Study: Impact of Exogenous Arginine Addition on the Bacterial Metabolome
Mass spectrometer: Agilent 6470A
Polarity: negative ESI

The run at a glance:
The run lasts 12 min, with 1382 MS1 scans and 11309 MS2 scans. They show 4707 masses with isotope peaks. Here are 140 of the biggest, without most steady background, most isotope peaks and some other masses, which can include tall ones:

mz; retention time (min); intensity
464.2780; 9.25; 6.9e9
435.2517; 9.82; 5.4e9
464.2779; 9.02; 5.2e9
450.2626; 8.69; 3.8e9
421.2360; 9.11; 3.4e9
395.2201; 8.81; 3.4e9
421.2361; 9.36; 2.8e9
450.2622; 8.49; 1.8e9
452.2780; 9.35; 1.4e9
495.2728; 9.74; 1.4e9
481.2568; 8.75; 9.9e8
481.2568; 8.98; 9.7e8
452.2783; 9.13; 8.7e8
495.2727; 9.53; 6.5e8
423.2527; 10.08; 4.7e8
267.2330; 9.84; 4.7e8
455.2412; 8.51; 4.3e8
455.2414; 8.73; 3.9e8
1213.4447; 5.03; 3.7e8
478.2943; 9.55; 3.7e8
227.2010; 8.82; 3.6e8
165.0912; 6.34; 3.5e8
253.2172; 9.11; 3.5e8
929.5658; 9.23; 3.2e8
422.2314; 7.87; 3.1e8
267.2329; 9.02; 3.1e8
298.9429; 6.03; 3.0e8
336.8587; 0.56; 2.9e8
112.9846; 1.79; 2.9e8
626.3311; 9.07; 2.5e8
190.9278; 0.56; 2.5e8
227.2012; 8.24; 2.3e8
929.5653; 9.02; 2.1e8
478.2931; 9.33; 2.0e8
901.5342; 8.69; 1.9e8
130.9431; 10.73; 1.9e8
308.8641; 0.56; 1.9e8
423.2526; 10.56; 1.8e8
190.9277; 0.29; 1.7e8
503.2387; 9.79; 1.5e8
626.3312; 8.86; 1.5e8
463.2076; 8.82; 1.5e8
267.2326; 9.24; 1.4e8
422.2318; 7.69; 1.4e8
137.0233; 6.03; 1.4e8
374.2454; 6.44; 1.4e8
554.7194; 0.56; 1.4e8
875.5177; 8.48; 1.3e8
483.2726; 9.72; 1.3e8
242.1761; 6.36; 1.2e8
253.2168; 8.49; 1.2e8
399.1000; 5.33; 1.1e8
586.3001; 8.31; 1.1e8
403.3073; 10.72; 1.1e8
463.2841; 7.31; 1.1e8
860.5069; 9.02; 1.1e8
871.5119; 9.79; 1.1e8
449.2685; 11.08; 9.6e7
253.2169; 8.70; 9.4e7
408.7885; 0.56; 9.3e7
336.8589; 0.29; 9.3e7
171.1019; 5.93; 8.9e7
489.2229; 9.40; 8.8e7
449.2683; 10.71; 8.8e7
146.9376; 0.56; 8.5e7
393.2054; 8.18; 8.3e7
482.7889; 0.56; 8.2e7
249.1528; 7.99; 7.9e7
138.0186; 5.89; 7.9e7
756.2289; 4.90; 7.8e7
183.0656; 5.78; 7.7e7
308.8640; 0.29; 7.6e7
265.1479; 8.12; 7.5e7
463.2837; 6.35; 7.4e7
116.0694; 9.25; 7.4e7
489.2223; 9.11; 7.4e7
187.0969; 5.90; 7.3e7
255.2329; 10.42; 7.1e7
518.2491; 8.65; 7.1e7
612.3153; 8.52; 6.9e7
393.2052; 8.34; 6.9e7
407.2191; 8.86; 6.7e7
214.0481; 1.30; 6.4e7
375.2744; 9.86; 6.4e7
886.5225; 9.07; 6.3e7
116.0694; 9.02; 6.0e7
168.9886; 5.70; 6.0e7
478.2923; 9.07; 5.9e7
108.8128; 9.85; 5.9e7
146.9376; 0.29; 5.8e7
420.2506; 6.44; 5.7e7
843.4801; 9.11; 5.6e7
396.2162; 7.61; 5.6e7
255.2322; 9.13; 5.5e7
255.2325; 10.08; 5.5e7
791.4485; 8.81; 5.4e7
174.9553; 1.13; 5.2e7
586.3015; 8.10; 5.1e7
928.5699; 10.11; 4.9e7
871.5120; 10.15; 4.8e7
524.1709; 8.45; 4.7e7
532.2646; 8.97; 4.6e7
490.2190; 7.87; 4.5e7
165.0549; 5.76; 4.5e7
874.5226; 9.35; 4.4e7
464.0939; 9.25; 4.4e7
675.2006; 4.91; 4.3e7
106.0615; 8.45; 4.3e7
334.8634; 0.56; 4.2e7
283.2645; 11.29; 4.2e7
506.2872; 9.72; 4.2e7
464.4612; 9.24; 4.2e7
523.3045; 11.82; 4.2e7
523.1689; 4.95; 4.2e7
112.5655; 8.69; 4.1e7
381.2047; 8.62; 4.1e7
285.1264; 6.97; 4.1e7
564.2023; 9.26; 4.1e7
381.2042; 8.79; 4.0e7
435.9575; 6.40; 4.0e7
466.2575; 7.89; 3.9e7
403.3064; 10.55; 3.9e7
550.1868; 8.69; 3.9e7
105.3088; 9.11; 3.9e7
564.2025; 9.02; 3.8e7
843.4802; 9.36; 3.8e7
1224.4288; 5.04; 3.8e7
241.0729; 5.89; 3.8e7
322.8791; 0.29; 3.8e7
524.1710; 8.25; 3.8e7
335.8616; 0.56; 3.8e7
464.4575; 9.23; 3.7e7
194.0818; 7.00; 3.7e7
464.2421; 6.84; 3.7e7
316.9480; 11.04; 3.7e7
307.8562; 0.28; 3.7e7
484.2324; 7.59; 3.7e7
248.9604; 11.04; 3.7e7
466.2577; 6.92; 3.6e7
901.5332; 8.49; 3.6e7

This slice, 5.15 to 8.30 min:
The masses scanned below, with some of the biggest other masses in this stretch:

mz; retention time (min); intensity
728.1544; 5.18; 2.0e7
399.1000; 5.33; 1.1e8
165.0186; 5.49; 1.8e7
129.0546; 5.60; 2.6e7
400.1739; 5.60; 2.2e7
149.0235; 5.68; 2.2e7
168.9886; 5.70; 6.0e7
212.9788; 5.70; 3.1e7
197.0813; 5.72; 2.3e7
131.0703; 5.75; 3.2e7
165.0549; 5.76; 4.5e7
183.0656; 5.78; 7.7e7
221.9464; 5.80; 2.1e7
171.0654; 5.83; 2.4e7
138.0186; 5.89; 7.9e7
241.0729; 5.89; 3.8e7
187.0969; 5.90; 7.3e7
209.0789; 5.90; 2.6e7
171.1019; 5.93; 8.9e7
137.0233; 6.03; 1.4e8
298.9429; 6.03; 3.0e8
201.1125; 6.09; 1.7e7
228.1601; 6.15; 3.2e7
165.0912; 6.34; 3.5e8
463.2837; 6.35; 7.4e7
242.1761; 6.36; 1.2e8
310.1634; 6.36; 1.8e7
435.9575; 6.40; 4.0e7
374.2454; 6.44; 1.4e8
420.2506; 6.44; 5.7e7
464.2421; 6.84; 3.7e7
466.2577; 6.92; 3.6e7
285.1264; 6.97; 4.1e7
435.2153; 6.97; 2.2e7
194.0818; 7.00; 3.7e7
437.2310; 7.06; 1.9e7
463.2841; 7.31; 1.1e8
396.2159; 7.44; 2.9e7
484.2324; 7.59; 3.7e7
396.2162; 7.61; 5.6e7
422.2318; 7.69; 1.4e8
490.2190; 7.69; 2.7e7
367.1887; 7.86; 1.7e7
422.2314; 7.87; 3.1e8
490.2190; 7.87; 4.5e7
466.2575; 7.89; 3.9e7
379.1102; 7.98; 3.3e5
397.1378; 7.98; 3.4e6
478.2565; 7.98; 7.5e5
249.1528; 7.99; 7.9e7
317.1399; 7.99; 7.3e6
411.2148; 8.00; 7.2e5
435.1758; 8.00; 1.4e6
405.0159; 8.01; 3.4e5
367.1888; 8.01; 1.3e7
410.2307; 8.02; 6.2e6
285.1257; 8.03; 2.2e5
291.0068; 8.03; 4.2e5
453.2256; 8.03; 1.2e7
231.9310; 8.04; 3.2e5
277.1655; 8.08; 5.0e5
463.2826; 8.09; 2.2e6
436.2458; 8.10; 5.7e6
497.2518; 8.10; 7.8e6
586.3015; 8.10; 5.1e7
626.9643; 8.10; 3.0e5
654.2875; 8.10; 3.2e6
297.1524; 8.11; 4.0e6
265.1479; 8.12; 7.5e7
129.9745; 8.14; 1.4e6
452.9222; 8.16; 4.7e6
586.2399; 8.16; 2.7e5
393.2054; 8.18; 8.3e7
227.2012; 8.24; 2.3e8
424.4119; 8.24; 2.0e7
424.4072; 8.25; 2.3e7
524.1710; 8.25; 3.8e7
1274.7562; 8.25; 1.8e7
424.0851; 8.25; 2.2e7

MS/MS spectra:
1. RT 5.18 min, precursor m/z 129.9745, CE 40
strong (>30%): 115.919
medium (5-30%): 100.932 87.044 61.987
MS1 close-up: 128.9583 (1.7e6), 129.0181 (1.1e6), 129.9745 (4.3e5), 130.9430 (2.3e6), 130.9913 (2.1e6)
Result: Likely inorganic or metal-containing ion. Estimated probability 0.80. The spectrum may be mixed.

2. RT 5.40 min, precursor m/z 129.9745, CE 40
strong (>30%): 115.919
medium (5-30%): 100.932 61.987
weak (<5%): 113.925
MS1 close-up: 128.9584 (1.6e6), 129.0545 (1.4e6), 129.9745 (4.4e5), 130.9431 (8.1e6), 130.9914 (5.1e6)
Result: Likely inorganic or metal-containing ion. Estimated probability 0.80.

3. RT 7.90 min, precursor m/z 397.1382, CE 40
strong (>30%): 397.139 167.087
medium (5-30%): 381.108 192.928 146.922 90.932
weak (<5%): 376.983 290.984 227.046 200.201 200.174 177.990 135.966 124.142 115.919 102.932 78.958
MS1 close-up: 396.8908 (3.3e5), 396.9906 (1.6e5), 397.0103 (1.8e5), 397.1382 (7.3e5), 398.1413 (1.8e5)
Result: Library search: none. Ranked ion formulas (unconfirmed): C19H26O7P- 0.12. The spectrum may be mixed.

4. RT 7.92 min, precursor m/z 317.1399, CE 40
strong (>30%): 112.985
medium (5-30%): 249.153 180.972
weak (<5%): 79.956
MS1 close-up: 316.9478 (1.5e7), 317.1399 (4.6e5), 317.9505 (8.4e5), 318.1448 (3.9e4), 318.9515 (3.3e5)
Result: Tentatively 1-dodecanesulfonic acid, CCCCCCCCCCCCS(=O)(=O)O or a related isomer (C12H26O3S, [M-H+HCOONa]-). Another ion of the same compound would help confirm this. Estimated probability 0.68. The spectrum may be mixed.
Fragment ions:
112.985 C2H2NaO4-
249.153 C12H25O3S- (CHNaO2 lost)

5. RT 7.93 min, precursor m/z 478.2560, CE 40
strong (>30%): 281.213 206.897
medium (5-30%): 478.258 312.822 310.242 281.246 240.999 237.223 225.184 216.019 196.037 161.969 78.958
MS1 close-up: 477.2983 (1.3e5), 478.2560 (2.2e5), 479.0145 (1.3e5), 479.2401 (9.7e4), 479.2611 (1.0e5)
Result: Tentative composition C22H41NO8P-. Estimated probability 0.56.
Ranked candidates for C22H42NO8P [M-H]-:
CCCCC=CCCCCCCCC(=O)OCC(O)COP(=O)(O)OCCNC(=O)CC, p=0.17
CCCCCC=CCCCCCCCC(=O)NCCOP(=O)(O)OCC(O)COC(C)=O, p=0.05
CCCCCC=CCCCCCCCC(=O)OCC(O)COP(=O)(O)OCCNC(C)=O, p=0.04
not listed, p=0.74
Fragment ions:
78.958 O3P-
196.037 C5H11NO5P-
225.184 C14H25O2-
237.223 C16H29O-
281.213 C17H29O3-
281.246 C18H33O2-
478.258 C22H41NO8P- (precursor)

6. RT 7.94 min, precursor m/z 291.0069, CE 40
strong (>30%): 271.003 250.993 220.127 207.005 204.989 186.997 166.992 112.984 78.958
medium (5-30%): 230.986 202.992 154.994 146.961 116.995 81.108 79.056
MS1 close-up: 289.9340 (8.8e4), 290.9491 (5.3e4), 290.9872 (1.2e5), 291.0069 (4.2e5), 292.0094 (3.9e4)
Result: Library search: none. Formula: undetermined. Mass differences fit C2H4O2 to 230.986.

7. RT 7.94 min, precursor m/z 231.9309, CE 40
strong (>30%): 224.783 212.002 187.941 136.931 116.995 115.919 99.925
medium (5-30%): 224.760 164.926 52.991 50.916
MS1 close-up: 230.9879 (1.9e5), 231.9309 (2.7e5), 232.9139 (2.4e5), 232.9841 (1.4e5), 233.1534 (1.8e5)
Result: Likely inorganic or metal-containing ion. Estimated probability 0.65.

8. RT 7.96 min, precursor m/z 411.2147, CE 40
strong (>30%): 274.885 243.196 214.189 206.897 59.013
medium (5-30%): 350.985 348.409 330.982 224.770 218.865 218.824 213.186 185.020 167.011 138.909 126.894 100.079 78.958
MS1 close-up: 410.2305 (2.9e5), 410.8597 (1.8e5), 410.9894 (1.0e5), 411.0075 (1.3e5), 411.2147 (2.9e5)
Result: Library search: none. Formula: undetermined. The spectrum may be mixed.

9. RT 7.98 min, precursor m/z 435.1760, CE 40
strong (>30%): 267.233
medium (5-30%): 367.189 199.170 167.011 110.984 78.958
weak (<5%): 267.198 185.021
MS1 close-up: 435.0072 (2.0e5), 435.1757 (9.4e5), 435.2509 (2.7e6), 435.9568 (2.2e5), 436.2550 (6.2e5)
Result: Tentative composition C17H33NaO9P-. Another ion of the same compound would help confirm this. The spectrum may be mixed.

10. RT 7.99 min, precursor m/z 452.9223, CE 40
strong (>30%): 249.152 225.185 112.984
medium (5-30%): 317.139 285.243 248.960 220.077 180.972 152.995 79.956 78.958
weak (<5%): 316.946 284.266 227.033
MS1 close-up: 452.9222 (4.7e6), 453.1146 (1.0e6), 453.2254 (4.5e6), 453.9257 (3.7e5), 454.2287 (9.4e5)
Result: Probably not a sample metabolite as such: salt cluster ion, C7H7O14Na6-. Estimated probability 0.90. The spectrum may be mixed.

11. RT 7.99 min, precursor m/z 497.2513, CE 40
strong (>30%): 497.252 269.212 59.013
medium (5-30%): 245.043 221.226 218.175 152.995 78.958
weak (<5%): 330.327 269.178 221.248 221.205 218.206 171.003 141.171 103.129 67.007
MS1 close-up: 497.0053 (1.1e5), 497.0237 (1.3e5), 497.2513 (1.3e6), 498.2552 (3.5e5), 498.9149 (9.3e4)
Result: The ion is C22H42O10P-. Estimated probability 0.93.
Fragment ions:
59.013 C2H3O2-
78.958 O3P-
152.995 C3H6O5P-
221.226 C16H29-
269.212 C16H29O3-
497.252 C22H42O10P- (precursor)

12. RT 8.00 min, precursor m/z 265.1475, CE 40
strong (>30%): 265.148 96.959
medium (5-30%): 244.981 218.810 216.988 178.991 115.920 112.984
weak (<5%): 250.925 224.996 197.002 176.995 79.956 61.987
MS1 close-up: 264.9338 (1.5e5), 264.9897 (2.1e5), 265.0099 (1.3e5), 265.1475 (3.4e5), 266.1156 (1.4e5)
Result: [M-H]- of C12H26O4S; probably Dodecyl sulfate, CCCCCCCCCCCCOS(=O)(=O)O or a near isomer. Estimated probability 0.86. The spectrum may be mixed.
Fragment ions:
96.959 HO4S-
265.148 C12H25O4S- (precursor)

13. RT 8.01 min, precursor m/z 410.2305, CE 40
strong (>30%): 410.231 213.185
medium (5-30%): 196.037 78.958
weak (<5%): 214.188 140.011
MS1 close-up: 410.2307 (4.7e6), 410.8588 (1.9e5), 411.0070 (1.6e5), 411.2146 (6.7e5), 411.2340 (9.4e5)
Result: Lipid: LPE 13:0 (C18H38NO7P, [M-H]-). The spectrum gives chain length, not branching or attachment site.
Fragment ions:
78.958 O3P-
196.037 C5H11NO5P-
213.185 C13H25O2-
410.231 C18H37NO7P- (precursor)

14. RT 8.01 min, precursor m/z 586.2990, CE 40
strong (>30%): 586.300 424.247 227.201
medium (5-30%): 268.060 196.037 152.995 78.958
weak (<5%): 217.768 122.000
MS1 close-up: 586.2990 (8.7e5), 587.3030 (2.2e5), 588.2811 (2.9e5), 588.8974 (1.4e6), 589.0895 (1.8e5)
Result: Tentative composition C25H49NO12P-. Estimated probability 0.62.
Ranked candidates for C25H50NO12P [M-H]-:
CCCCCCCCCCCCCC(=O)OCC(O)COP(=O)(O)OCCNCC1(O)OCC(O)C(O)C1O (in silico), p=0.10
not listed, p=0.90
Fragment ions:
78.958 O3P-
122.000 C2H5NO3P-
152.995 C3H6O5P-
196.037 C5H11NO5P-
227.201 C14H27O2-
424.247 C19H39NO7P-
586.300 C25H49NO12P- (precursor)

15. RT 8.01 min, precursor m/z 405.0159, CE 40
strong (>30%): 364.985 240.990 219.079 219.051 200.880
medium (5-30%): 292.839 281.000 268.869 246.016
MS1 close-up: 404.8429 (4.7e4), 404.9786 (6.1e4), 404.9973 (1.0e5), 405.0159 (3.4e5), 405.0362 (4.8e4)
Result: Likely inorganic or metal-containing ion. This scan alone may not settle the call. Estimated probability 0.78.

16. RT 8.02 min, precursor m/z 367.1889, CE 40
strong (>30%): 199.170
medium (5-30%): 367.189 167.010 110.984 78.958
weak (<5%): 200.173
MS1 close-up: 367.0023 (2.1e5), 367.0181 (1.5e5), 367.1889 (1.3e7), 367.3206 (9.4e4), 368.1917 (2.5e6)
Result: C16H32O7P-; most likely C16H33O7P as [M-H]-. No structure assigned. Estimated probability 0.97.
Ranked candidates for C16H33O7P [M-H]-:
CCCCCCCCCCCC(=O)OCC(O)COP(=O)(O)OC (in silico), p=0.14
(2-methoxy-3-phosphonooxypropyl) dodecanoate, CCCCCCCCCCCC(=O)OCC(COP(=O)(O)O)OC, p=0.08
CCCCCCCCCCCC(=O)OC(CO)COP(=O)(O)OC (in silico), p=0.05
not listed, p=0.73
Fragment ions:
78.958 O3P-
110.984 CH4O4P-
167.010 C4H8O5P-
199.170 C12H23O2-
367.189 C16H32O7P- (precursor)

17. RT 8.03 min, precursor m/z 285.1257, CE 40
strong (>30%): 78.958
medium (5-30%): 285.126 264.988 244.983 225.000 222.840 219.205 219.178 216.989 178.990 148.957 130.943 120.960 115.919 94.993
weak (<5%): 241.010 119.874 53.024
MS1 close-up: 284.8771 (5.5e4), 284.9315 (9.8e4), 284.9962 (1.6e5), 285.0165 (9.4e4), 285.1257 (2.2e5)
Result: Tentative composition C14H22O4P-. The spectrum may be mixed.

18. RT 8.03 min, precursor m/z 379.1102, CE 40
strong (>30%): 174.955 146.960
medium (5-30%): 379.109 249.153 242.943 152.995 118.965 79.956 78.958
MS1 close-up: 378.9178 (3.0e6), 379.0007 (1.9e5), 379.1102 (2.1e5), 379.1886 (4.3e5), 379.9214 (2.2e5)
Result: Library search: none. Ranked ion formulas (unconfirmed): C10H24N2O11P- 0.10. The spectrum may be mixed.

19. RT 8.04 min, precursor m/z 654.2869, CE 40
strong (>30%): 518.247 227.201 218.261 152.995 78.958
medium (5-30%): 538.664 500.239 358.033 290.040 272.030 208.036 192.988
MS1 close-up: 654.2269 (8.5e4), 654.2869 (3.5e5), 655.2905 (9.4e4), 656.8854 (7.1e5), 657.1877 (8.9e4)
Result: Tentative composition C26H48F3NO12P-. Another ion of the same compound would help confirm this. Estimated probability 0.72.
Fragment ions:
78.958 O3P-
227.201 C14H27O2-

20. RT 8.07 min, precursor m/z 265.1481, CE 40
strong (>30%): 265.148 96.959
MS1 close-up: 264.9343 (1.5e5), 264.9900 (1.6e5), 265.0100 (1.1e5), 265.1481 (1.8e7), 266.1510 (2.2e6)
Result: [M-H]- of C12H26O4S: Dodecyl sulfate, CCCCCCCCCCCCOS(=O)(=O)O, or an isomer much like it. Estimated probability 0.91.
Fragment ions:
96.959 HO4S-
265.148 C12H25O4S- (precursor)

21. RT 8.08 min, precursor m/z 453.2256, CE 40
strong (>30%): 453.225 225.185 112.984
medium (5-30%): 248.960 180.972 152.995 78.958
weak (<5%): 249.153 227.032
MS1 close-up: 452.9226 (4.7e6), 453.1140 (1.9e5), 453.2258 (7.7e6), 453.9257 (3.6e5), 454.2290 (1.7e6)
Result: Fragments are those of a lysophosphatidylglycerol. Mass fits LPG 14:1, C20H39O9P, as [M-H]-.
Fragment ions:
78.958 O3P-
152.995 C3H6O5P-
225.185 C14H25O2-
453.225 C20H38O9P- (precursor)

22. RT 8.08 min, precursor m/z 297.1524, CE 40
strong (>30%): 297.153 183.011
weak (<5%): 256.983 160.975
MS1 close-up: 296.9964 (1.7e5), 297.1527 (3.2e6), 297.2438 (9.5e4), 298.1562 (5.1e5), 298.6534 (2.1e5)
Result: The ion is C16H25O3S-. Estimated probability 1.00.
Fragment ions:
183.011 C8H7O3S-
297.153 C16H25O3S- (precursor)

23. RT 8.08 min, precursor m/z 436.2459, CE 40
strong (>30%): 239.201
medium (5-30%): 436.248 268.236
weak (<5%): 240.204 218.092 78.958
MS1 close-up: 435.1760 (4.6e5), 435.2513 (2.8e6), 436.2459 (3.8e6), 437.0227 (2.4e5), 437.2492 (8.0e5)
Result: lysophosphatidylethanolamine; LPE 15:1; C20H40NO7P; [M-H]-.
Fragment ions:
78.958 O3P-
239.201 C15H27O2-
436.248 C20H39NO7P- (precursor)

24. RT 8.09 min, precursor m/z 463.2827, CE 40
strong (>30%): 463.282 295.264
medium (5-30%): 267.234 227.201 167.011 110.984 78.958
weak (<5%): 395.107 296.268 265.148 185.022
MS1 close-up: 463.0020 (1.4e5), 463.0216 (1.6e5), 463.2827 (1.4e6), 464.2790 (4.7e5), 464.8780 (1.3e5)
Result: C23H44O7P-; most likely C23H45O7P as [M-H]-. No structure assigned. Estimated probability 0.93. Class: Glycerophospholipids.
Fragment ions:
78.958 O3P-
110.984 CH4O4P-
167.011 C4H8O5P-
227.201 C14H27O2-
267.234 C17H31O2-
295.264 C19H35O2-
463.282 C23H44O7P- (precursor)

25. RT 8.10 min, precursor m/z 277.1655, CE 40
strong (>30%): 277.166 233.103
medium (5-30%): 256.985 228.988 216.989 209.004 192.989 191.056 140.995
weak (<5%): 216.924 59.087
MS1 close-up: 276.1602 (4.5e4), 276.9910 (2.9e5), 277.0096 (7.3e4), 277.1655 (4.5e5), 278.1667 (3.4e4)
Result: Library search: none. Ranked ion formulas (unconfirmed): C13H25O6- 0.55. If right, neutral C13H26O6, [M-H]-. If C13H25O6-: fragments: 233.103 C10H17O6-, 191.056 C7H11O6-, 59.087 C4H11-.

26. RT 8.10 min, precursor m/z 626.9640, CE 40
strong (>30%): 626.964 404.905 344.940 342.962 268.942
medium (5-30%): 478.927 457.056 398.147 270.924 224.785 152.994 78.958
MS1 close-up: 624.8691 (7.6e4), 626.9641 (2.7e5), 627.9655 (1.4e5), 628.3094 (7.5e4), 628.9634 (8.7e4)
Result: Likely inorganic or metal-containing ion. Estimated probability 0.80.

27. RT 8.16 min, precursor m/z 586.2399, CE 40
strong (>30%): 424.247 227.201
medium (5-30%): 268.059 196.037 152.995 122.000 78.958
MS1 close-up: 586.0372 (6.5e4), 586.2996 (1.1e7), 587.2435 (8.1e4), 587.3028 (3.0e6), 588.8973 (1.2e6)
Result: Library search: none. Ranked ion formulas (unconfirmed): C27H41NO11P- 0.48. The spectrum may be mixed.

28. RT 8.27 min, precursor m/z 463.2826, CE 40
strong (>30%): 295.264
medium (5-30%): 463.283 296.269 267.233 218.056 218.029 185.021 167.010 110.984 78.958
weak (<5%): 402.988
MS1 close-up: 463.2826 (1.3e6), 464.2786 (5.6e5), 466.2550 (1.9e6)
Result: C23H44O7P-; most likely C23H45O7P as [M-H]-. No structure assigned. Estimated probability 0.91.
Fragment ions:
78.958 O3P-
110.984 CH4O4P-
167.010 C4H8O5P-
185.021 C4H10O6P-
267.233 C17H31O2-
295.264 C19H35O2-
463.283 C23H44O7P- (precursor)

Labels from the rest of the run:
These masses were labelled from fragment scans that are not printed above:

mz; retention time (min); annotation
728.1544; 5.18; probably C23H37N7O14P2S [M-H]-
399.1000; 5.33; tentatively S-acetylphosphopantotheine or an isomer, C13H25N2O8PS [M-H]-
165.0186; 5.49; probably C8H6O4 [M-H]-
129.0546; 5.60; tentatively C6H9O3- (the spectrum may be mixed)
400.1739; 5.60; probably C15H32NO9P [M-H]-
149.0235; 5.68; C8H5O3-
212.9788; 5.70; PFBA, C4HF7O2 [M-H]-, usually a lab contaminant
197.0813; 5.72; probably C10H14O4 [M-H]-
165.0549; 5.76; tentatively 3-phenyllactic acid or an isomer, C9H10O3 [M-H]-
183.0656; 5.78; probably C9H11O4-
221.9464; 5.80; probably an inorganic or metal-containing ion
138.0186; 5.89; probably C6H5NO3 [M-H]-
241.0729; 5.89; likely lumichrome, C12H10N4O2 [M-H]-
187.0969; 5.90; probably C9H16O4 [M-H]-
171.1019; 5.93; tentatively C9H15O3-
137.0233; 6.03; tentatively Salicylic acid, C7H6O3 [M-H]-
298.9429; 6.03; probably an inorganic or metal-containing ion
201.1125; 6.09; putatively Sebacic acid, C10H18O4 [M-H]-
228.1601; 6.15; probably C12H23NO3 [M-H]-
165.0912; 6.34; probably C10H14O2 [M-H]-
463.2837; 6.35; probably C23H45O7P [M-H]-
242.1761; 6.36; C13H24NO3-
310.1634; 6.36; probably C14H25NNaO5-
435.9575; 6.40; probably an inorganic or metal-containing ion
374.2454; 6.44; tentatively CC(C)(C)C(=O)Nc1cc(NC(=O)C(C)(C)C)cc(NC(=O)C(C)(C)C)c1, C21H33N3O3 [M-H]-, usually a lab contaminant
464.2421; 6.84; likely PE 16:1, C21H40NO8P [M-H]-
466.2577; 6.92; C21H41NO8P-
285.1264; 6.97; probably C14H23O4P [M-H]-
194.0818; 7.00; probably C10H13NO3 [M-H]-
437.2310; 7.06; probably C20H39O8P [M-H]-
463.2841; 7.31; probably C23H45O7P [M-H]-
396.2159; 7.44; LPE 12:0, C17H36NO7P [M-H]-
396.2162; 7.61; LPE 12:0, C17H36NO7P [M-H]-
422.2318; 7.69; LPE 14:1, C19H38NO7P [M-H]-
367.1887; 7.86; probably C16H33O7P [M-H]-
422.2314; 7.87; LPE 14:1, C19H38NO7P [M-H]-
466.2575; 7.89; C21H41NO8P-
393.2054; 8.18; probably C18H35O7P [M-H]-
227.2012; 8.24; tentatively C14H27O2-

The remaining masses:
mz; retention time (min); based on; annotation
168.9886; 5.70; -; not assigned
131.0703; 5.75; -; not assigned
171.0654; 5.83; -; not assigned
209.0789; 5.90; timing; probably [M+Na-2H]- of the molecule that gives 187.0969 (C9H16O4)
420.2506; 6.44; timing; probably [M+HCOO]- of the molecule that gives 374.2454 (C21H33N3O3), usually a lab contaminant
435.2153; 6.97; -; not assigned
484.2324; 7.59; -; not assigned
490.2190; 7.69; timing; probably [M-H+HCOONa]- of the molecule that gives 422.2318 (LPE 14:1)
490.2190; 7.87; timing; probably [M-H+HCOONa]- of the molecule that gives 422.2314 (LPE 14:1)
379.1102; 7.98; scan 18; not assigned
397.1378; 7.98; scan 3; not assigned
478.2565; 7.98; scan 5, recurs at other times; tentatively C22H41NO8P- (perhaps background, or a peak's tail)
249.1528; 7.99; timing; probably [M-H]- of the molecule that gives 317.1399 (tentatively 1-dodecanesulfonic acid or an isomer), usually a lab contaminant
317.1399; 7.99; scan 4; tentatively 1-dodecanesulfonic acid or an isomer, C12H26O3S [M-H+HCOONa]- (the spectrum may be mixed), usually a lab contaminant
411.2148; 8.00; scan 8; not assigned
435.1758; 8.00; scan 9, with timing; probably [M-H+HCOONa]- of the molecule that gives 367.1888 (C16H33O7P)
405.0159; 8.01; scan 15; probably an inorganic or metal-containing ion
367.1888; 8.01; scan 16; probably C16H33O7P [M-H]-
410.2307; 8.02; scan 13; LPE 13:0, C18H38NO7P [M-H]-
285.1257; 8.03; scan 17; tentatively C14H22O4P- (the spectrum may be mixed)
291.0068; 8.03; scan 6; not assigned
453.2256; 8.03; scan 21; LPG 14:1, C20H39O9P [M-H]-
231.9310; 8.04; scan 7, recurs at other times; probably an inorganic or metal-containing ion (perhaps background, or a peak's tail)
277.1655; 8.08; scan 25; not assigned
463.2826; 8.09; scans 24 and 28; probably C23H45O7P [M-H]-
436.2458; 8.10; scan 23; LPE 15:1, C20H40NO7P [M-H]-
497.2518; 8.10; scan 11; C22H42O10P-
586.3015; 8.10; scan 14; tentatively C25H49NO12P-
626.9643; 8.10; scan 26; probably an inorganic or metal-containing ion
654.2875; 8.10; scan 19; tentatively C26H48F3NO12P-
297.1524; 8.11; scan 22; C16H25O3S-
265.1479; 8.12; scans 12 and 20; likely Dodecyl sulfate or an isomer, C12H26O4S [M-H]- (the spectrum may be mixed), usually a lab contaminant
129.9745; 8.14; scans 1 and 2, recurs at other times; probably an inorganic or metal-containing ion (perhaps background, or a peak's tail)
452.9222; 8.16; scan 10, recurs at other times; probably a salt cluster ion (perhaps background, or a peak's tail)
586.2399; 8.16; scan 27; not assigned
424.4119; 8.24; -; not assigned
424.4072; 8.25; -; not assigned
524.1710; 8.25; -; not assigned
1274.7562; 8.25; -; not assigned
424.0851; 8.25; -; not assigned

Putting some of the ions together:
- At 5.90 min, 2 masses probably come from one molecule, C9H16O4: 187.0969 [M-H]- and 209.0789 [M+Na-2H]-.
- At 6.44 min, 2 masses probably come from one molecule, tentatively CC(C)(C)C(=O)Nc1cc(NC(=O)C(C)(C)C)cc(NC(=O)C(C)(C)C)c1 (C21H33N3O3), usually a lab contaminant: 374.2454 [M-H]- and 420.2506 [M+HCOO]-.
- At 7.69 min, 2 masses probably come from one molecule, LPE 14:1 (C19H38NO7P): 422.2318 [M-H]- and 490.2190 [M-H+HCOONa]-.
- At 7.87 min, 2 masses probably come from one molecule, LPE 14:1 (C19H38NO7P): 422.2314 [M-H]- and 490.2190 [M-H+HCOONa]-.
- At 7.99 min, 2 masses probably come from one molecule, tentatively 1-dodecanesulfonic acid or an isomer (C12H26O3S), usually a lab contaminant: 317.1399 [M-H+HCOONa]- and 249.1528 [M-H]-.
- At 8.01 min, 2 masses probably come from one molecule, C16H33O7P: 367.1888 [M-H]- and 435.1758 [M-H+HCOONa]-.